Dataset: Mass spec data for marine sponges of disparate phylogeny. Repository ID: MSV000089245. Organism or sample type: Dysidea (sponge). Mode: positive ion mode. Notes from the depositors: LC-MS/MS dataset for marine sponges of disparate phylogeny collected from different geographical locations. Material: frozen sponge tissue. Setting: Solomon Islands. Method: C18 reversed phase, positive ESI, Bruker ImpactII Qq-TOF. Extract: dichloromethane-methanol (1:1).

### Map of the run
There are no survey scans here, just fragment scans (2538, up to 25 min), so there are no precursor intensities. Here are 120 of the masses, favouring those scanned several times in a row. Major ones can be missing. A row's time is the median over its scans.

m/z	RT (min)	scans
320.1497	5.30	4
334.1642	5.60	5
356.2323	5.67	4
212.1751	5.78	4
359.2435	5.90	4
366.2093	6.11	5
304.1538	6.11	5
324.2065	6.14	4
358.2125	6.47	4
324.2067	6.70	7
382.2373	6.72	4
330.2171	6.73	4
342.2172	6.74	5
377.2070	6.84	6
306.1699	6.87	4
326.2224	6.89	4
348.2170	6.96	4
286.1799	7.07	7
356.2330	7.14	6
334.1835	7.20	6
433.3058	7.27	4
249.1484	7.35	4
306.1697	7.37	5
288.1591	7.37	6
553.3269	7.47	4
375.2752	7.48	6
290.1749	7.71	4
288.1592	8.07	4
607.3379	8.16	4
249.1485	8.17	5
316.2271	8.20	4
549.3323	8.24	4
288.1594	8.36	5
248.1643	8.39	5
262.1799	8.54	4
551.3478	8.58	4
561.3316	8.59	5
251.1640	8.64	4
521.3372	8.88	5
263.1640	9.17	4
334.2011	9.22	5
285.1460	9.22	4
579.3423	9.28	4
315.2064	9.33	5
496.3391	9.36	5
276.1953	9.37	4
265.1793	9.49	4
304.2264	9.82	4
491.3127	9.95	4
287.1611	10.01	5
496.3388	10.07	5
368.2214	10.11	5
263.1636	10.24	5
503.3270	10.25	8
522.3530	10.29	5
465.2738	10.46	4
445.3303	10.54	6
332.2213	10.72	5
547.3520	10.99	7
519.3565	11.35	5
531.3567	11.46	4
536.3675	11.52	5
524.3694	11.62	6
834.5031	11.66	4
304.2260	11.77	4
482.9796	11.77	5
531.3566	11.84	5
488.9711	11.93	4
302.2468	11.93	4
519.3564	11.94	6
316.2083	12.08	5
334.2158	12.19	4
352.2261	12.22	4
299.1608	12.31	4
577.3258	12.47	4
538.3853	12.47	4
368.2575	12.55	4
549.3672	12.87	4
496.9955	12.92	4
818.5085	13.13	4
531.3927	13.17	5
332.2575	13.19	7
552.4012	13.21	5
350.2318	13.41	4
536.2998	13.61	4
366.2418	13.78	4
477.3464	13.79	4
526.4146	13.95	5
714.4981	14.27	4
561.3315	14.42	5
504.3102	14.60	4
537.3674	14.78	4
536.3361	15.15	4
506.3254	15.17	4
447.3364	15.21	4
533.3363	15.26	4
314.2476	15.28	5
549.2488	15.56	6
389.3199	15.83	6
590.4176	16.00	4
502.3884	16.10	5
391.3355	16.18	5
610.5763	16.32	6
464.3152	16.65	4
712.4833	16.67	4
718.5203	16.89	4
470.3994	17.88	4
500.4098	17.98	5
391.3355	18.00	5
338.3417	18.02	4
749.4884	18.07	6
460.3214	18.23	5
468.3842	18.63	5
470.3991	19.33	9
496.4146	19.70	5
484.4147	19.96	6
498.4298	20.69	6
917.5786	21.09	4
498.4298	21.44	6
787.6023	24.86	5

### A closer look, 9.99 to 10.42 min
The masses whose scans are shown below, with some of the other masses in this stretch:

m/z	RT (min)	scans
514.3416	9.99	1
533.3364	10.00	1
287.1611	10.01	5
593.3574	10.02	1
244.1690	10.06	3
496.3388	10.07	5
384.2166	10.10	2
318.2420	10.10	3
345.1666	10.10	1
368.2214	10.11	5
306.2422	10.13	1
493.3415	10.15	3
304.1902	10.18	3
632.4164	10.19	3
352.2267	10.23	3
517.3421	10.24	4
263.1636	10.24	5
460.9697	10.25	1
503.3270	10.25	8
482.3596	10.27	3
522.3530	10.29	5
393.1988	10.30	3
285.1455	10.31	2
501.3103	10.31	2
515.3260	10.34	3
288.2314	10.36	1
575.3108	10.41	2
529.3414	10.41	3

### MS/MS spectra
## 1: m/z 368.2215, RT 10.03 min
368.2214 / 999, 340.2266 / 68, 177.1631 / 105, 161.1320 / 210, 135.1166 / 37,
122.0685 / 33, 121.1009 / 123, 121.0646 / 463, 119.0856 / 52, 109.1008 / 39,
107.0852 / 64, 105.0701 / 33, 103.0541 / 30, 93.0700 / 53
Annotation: The ion is C23H30NO3+.
Fragment ions: m/z 368.2214 C23H30NO3+ (precursor); m/z 340.2266 C22H30NO2+; m/z 177.1631 C13H21+; m/z 161.1320 C12H17+; m/z 121.0646 C8H9O+; m/z 119.0856 C9H11+; m/z 109.1008 C8H13+; m/z 107.0852 C8H11+; m/z 105.0701 C8H9+; m/z 103.0541 C8H7+; m/z 93.0700 C7H9+

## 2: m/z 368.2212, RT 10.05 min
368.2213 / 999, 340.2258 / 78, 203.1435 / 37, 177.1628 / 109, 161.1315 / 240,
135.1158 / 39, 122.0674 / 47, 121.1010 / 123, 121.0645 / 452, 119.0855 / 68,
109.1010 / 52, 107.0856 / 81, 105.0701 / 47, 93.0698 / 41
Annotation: The ion is C23H30NO3+.
Fragment ions: m/z 368.2213 C23H30NO3+ (precursor); m/z 340.2258 C22H30NO2+; m/z 203.1435 C14H19O+; m/z 177.1628 C13H21+; m/z 161.1315 C12H17+; m/z 121.0645 C8H9O+; m/z 119.0855 C9H11+; m/z 109.1010 C8H13+; m/z 107.0856 C8H11+; m/z 105.0701 C8H9+; m/z 93.0698 C7H9+

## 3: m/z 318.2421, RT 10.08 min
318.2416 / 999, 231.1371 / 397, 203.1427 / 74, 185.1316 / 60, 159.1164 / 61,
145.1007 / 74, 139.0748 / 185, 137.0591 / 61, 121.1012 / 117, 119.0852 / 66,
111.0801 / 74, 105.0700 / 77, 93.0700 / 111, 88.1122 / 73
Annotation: Ion C20H32NO2+, likely [M+H]+ of C20H31NO2; structure open.
Fragment ions: m/z 318.2416 C20H32NO2+ (precursor); m/z 231.1371 C15H19O2+; m/z 203.1427 C14H19O+; m/z 185.1316 C14H17+; m/z 159.1164 C12H15+; m/z 145.1007 C11H13+; m/z 139.0748 C8H11O2+; m/z 137.0591 C8H9O2+; m/z 119.0852 C9H11+; m/z 111.0801 C7H11O+; m/z 105.0700 C8H9+; m/z 93.0700 C7H9+; m/z 88.1122 C5H14N+

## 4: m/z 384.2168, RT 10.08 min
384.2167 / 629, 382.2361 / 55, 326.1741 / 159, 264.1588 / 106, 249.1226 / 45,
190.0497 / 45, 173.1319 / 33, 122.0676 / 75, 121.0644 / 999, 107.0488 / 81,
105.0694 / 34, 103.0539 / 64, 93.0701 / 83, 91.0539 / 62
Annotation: Ranked ion formulas (unconfirmed): C23H30NO4+ 0.86. The first would be C23H29NO4 as [M+H]+. If C23H30NO4+: fragments: 326.1741 C20H24NO3+, 264.1588 C15H22NO3+, 190.0497 C10H8NO3+, 121.0644 C8H9O+, 107.0488 C7H7O+, 103.0539 C8H7+, 93.0701 C7H9+, 91.0539 C7H7+.

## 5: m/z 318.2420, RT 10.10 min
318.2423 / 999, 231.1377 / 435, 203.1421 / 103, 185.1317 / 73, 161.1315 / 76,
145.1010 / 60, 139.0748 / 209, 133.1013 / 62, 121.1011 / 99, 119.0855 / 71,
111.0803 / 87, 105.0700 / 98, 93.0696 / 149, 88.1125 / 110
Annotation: Ion C20H32NO2+, likely [M+H]+ of C20H31NO2; structure open.
Fragment ions: m/z 318.2423 C20H32NO2+ (precursor); m/z 231.1377 C15H19O2+; m/z 203.1421 C14H19O+; m/z 185.1317 C14H17+; m/z 161.1315 C12H17+; m/z 145.1010 C11H13+; m/z 139.0748 C8H11O2+; m/z 133.1013 C10H13+; m/z 119.0855 C9H11+; m/z 111.0803 C7H11O+; m/z 105.0700 C8H9+; m/z 93.0696 C7H9+; m/z 88.1125 C5H14N+

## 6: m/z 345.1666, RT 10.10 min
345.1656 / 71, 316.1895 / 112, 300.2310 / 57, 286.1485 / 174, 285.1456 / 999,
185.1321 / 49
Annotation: Ion C18H26NaO5+, likely [M+Na]+ of C18H26O5; structure open.
Fragment ions: m/z 345.1656 C18H26NaO5+ (precursor); m/z 285.1456 C16H22NaO3+; m/z 185.1321 C14H17+

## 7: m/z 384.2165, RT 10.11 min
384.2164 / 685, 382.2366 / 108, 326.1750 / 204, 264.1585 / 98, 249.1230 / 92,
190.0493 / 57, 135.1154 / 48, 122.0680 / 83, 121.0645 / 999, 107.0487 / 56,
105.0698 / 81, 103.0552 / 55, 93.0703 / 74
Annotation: Low-mass fragments fit 121.0645 C8H9O+, 105.0698 C8H9+, 93.0703 C7H9+.

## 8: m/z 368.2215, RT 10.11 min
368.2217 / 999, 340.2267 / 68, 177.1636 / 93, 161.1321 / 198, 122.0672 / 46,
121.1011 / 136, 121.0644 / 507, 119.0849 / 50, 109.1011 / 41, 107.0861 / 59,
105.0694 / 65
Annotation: The ion is C23H30NO3+.
Fragment ions: m/z 368.2217 C23H30NO3+ (precursor); m/z 340.2267 C22H30NO2+; m/z 177.1636 C13H21+; m/z 161.1321 C12H17+; m/z 121.0644 C8H9O+; m/z 119.0849 C9H11+; m/z 109.1011 C8H13+; m/z 107.0861 C8H11+; m/z 105.0694 C8H9+

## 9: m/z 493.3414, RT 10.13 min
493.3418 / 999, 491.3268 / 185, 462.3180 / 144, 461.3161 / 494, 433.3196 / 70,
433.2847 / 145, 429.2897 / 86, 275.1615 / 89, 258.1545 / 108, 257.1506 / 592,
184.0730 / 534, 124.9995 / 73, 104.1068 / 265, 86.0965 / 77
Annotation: Losses from the precursor: CH4O to 461.3161, C2H4O2 to 433.3196. Low-mass fragments fit 104.1068 C5H14NO+, 86.0965 C5H12N+. Possible markers: 104.1068 (choline).

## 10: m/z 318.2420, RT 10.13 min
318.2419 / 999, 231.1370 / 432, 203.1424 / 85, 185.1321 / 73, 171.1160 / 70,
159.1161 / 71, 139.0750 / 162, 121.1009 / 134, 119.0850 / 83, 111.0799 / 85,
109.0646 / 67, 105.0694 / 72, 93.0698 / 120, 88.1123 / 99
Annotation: Ion C20H32NO2+, likely [M+H]+ of C20H31NO2; structure open.
Fragment ions: m/z 318.2419 C20H32NO2+ (precursor); m/z 231.1370 C15H19O2+; m/z 203.1424 C14H19O+; m/z 185.1321 C14H17+; m/z 171.1160 C13H15+; m/z 159.1161 C12H15+; m/z 139.0750 C8H11O2+; m/z 119.0850 C9H11+; m/z 111.0799 C7H11O+; m/z 109.0646 C7H9O+; m/z 105.0694 C8H9+; m/z 93.0698 C7H9+; m/z 88.1123 C5H14N+

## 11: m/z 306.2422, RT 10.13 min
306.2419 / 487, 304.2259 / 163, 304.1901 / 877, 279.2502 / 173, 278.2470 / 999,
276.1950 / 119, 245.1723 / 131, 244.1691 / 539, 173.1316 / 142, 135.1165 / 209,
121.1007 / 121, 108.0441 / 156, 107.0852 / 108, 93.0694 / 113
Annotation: Tentative composition C19H32NO2+.
Fragment ions: m/z 306.2419 C19H32NO2+ (precursor); m/z 278.2470 C18H32NO+; m/z 276.1950 C17H26NO2+; m/z 244.1691 C16H22NO+; m/z 173.1316 C13H17+; m/z 108.0441 C6H6NO+; m/z 107.0852 C8H11+; m/z 93.0694 C7H9+

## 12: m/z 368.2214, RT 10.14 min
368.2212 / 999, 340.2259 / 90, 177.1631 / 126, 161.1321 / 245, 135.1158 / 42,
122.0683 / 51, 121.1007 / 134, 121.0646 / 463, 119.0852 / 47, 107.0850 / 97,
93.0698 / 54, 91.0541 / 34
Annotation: The ion is C23H30NO3+.
Fragment ions: m/z 368.2212 C23H30NO3+ (precursor); m/z 340.2259 C22H30NO2+; m/z 177.1631 C13H21+; m/z 161.1321 C12H17+; m/z 121.0646 C8H9O+; m/z 119.0852 C9H11+; m/z 107.0850 C8H11+; m/z 93.0698 C7H9+; m/z 91.0541 C7H7+

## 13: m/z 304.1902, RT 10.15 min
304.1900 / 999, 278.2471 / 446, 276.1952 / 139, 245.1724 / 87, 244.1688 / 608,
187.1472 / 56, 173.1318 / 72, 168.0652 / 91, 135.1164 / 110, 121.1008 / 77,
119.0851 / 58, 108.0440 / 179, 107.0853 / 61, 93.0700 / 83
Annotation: The ion is C18H26NO3+.
Fragment ions: m/z 304.1900 C18H26NO3+ (precursor); m/z 276.1952 C17H26NO2+; m/z 244.1688 C16H22NO+; m/z 187.1472 C14H19+; m/z 173.1318 C13H17+; m/z 168.0652 C8H10NO3+; m/z 119.0851 C9H11+; m/z 108.0440 C6H6NO+; m/z 107.0853 C8H11+; m/z 93.0700 C7H9+

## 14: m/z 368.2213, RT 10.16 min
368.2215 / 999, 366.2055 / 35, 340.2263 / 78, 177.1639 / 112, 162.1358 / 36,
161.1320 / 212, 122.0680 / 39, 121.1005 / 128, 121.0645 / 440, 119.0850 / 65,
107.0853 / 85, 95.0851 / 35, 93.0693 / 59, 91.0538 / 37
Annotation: The ion is C23H30NO3+.
Fragment ions: m/z 368.2215 C23H30NO3+ (precursor); m/z 340.2263 C22H30NO2+; m/z 177.1639 C13H21+; m/z 161.1320 C12H17+; m/z 121.0645 C8H9O+; m/z 119.0850 C9H11+; m/z 107.0853 C8H11+; m/z 95.0851 C7H11+; m/z 93.0693 C7H9+; m/z 91.0538 C7H7+

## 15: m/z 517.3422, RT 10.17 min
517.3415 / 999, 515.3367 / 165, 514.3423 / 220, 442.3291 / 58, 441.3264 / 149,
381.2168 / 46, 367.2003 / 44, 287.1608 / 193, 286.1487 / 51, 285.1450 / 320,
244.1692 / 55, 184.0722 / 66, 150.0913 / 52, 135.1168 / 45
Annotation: Low-mass fragments fit 150.0913 C9H12NO+.

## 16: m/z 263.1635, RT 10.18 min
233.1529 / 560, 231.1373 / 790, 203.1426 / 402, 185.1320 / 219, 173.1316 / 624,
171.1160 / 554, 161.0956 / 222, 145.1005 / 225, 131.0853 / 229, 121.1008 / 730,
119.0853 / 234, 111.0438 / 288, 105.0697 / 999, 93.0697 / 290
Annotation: The ion is C16H23O3+.
Fragment ions: m/z 233.1529 C15H21O2+; m/z 231.1373 C15H19O2+; m/z 203.1426 C14H19O+; m/z 185.1320 C14H17+; m/z 173.1316 C13H17+; m/z 171.1160 C13H15+; m/z 161.0956 C11H13O+; m/z 145.1005 C11H13+; m/z 131.0853 C10H11+; m/z 119.0853 C9H11+; m/z 111.0438 C6H7O2+; m/z 105.0697 C8H9+; m/z 93.0697 C7H9+

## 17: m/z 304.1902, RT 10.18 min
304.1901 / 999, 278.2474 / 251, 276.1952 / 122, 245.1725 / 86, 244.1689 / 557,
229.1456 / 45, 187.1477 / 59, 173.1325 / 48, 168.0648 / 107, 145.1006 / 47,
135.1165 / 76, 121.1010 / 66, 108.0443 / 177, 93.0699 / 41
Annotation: The ion is C18H26NO3+.
Fragment ions: m/z 304.1901 C18H26NO3+ (precursor); m/z 276.1952 C17H26NO2+; m/z 244.1689 C16H22NO+; m/z 187.1477 C14H19+; m/z 173.1325 C13H17+; m/z 168.0648 C8H10NO3+; m/z 145.1006 C11H13+; m/z 108.0443 C6H6NO+; m/z 93.0699 C7H9+

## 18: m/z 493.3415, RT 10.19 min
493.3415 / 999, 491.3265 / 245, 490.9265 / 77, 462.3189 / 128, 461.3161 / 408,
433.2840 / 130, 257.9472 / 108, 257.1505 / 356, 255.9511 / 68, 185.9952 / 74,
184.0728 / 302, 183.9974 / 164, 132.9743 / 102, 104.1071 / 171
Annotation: Losses from the precursor: CH4O to 461.3161. Low-mass fragments fit 104.1071 C5H14NO+. Possible markers: 104.1071 (choline).

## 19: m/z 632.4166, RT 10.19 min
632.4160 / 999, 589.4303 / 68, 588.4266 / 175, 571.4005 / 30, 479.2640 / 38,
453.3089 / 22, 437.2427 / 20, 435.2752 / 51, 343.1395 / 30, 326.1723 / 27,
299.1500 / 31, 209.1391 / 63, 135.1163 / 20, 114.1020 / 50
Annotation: Losses from the precursor: CO2 to 588.4266. Low-mass fragments fit 114.1020 C5H12N3+.

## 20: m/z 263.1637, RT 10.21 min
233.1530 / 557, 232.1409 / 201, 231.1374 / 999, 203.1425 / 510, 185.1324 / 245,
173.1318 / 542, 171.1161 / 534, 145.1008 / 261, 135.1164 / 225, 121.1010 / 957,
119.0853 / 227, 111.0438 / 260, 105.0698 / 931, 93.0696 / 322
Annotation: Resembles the [M+H-H2O]+ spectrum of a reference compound (CCC=CC=CC1(C)OC(CC(CO)OC)=CC1=O, m/z 249.1485); the precursor differs by +CH2. (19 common, 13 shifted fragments) Ion formula C16H23O3+. The link is tentative.
Fragment ions: m/z 231.1374 C15H19O2+; m/z 203.1425 C14H19O+; m/z 185.1324 C14H17+; m/z 173.1318 C13H17+; m/z 171.1161 C13H15+; m/z 145.1008 C11H13+; m/z 119.0853 C9H11+; m/z 105.0698 C8H9+; m/z 93.0696 C7H9+

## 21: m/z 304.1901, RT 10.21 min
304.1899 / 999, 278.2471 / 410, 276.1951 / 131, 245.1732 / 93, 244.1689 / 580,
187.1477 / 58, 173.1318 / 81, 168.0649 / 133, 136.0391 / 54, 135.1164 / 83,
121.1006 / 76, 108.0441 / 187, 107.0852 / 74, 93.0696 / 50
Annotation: The ion is C18H26NO3+.
Fragment ions: m/z 304.1899 C18H26NO3+ (precursor); m/z 276.1951 C17H26NO2+; m/z 244.1689 C16H22NO+; m/z 187.1477 C14H19+; m/z 173.1318 C13H17+; m/z 168.0649 C8H10NO3+; m/z 136.0391 C7H6NO2+; m/z 108.0441 C6H6NO+; m/z 107.0852 C8H11+; m/z 93.0696 C7H9+

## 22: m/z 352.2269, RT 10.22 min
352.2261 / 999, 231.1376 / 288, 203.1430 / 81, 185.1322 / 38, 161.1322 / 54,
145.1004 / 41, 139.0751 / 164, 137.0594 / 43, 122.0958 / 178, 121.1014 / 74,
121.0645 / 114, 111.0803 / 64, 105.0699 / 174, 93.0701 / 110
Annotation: Ion C23H30NO2+, likely [M+H]+ of C23H29NO2; structure open.
Fragment ions: m/z 352.2261 C23H30NO2+ (precursor); m/z 231.1376 C15H19O2+; m/z 203.1430 C14H19O+; m/z 185.1322 C14H17+; m/z 161.1322 C12H17+; m/z 145.1004 C11H13+; m/z 139.0751 C8H11O2+; m/z 137.0594 C8H9O2+; m/z 122.0958 C8H12N+; m/z 121.0645 C8H9O+; m/z 111.0803 C7H11O+; m/z 105.0699 C8H9+; m/z 93.0701 C7H9+

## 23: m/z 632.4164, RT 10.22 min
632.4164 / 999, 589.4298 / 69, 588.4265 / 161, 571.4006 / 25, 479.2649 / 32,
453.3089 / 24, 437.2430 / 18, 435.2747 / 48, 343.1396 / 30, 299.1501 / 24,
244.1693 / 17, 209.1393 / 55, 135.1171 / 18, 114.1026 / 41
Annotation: Losses from the precursor: CO2 to 588.4265.

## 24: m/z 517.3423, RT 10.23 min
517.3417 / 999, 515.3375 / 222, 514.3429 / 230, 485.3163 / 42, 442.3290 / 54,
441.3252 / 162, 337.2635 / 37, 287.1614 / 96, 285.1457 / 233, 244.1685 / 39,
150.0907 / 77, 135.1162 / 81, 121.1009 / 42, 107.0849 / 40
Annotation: Losses from the precursor: CH4O to 485.3163. Low-mass fragments fit 107.0849 C8H11+.

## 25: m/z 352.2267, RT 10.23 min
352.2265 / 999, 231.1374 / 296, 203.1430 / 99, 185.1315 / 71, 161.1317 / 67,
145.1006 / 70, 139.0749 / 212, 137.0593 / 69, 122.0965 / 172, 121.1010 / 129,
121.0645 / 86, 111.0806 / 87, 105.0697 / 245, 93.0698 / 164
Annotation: Ion C23H30NO2+, likely [M+H]+ of C23H29NO2; structure open.
Fragment ions: m/z 352.2265 C23H30NO2+ (precursor); m/z 231.1374 C15H19O2+; m/z 203.1430 C14H19O+; m/z 185.1315 C14H17+; m/z 161.1317 C12H17+; m/z 145.1006 C11H13+; m/z 139.0749 C8H11O2+; m/z 137.0593 C8H9O2+; m/z 122.0965 C8H12N+; m/z 121.0645 C8H9O+; m/z 111.0806 C7H11O+; m/z 105.0697 C8H9+; m/z 93.0698 C7H9+

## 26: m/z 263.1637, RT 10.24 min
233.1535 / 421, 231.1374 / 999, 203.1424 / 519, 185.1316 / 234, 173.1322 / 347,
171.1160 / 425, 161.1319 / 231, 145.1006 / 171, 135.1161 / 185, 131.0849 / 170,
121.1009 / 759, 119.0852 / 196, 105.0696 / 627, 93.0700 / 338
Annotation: The ion is C16H23O3+.
Fragment ions: m/z 233.1535 C15H21O2+; m/z 231.1374 C15H19O2+; m/z 203.1424 C14H19O+; m/z 185.1316 C14H17+; m/z 173.1322 C13H17+; m/z 171.1160 C13H15+; m/z 161.1319 C12H17+; m/z 145.1006 C11H13+; m/z 131.0849 C10H11+; m/z 119.0852 C9H11+; m/z 105.0696 C8H9+; m/z 93.0700 C7H9+

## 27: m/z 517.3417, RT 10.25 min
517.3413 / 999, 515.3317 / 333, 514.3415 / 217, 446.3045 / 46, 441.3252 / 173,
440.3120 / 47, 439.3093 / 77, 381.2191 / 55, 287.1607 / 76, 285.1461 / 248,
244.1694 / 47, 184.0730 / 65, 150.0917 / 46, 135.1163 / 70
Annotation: Low-mass fragments fit 150.0917 C9H12NO+.

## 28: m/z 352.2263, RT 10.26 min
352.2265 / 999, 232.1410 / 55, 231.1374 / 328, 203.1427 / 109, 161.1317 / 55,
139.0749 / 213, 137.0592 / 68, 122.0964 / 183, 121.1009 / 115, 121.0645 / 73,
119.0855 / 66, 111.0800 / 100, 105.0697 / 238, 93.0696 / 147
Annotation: Ion C23H30NO2+, likely [M+H]+ of C23H29NO2; structure open.
Fragment ions: m/z 352.2265 C23H30NO2+ (precursor); m/z 231.1374 C15H19O2+; m/z 203.1427 C14H19O+; m/z 161.1317 C12H17+; m/z 139.0749 C8H11O2+; m/z 137.0592 C8H9O2+; m/z 122.0964 C8H12N+; m/z 121.0645 C8H9O+; m/z 119.0855 C9H11+; m/z 111.0800 C7H11O+; m/z 105.0697 C8H9+; m/z 93.0696 C7H9+

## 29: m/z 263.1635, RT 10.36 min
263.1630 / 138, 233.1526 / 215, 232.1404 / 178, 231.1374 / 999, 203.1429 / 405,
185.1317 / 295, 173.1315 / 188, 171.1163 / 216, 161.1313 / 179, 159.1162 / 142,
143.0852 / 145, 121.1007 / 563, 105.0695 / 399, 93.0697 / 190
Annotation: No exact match. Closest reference: Haageanolide, C=C1C(=O)OC2C=C(C)CCC=C(C)C(O)CC12 ([M+H]+ 249.1485), shifted by +14.0157 (+CH2). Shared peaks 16, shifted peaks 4. Likely C16H22O3, observed as [M+H]+. The formula is firmer than the structure.
Fragment ions: m/z 263.1630 C16H23O3+ (precursor); m/z 231.1374 C15H19O2+; m/z 203.1429 C14H19O+; m/z 185.1317 C14H17+; m/z 173.1315 C13H17+; m/z 171.1163 C13H15+; m/z 161.1313 C12H17+; m/z 159.1162 C12H15+; m/z 143.0852 C11H11+; m/z 105.0695 C8H9+; m/z 93.0697 C7H9+

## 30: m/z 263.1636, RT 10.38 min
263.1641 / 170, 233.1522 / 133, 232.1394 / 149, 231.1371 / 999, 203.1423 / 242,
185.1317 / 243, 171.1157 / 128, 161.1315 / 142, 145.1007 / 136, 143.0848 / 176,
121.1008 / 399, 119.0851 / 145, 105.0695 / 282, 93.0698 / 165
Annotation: The ion is C16H23O3+.
Fragment ions: m/z 263.1641 C16H23O3+ (precursor); m/z 233.1522 C15H21O2+; m/z 231.1371 C15H19O2+; m/z 203.1423 C14H19O+; m/z 185.1317 C14H17+; m/z 171.1157 C13H15+; m/z 161.1315 C12H17+; m/z 145.1007 C11H13+; m/z 143.0848 C11H11+; m/z 119.0851 C9H11+; m/z 105.0695 C8H9+; m/z 93.0698 C7H9+

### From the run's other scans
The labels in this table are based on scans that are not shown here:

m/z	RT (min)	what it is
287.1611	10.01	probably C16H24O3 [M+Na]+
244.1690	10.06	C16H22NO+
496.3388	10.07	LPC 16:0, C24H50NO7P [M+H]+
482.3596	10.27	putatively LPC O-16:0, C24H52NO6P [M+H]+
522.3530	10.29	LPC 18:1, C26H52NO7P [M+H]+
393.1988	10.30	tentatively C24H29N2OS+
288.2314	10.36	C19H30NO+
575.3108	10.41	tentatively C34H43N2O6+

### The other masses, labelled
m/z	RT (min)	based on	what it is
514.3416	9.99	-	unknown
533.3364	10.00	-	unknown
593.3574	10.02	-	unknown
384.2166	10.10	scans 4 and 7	unknown
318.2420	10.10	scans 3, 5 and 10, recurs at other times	probably C20H31NO2 [M+H]+ (perhaps background, or a peak's tail)
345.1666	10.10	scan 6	probably C18H26O5 [M+Na]+
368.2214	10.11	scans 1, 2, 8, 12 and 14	C23H30NO3+
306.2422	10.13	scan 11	tentatively C19H32NO2+
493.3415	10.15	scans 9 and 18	unknown
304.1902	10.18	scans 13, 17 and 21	C18H26NO3+
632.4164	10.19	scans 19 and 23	unknown
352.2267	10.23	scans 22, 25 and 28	probably C23H29NO2 [M+H]+
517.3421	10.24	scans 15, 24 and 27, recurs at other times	unknown (perhaps background, or a peak's tail)
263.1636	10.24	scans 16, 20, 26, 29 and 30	probably C16H22O3 [M+H]+
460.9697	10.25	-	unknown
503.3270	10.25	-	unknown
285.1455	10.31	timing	probably [M+Na]+ of the molecule that gives 263.1636 (C16H22O3)
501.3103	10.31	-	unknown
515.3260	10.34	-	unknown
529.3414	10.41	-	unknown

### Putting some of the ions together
- At 10.24 min, 2 masses probably come from one molecule, C16H22O3: 263.1636 [M+H]+ and 285.1455 [M+Na]+.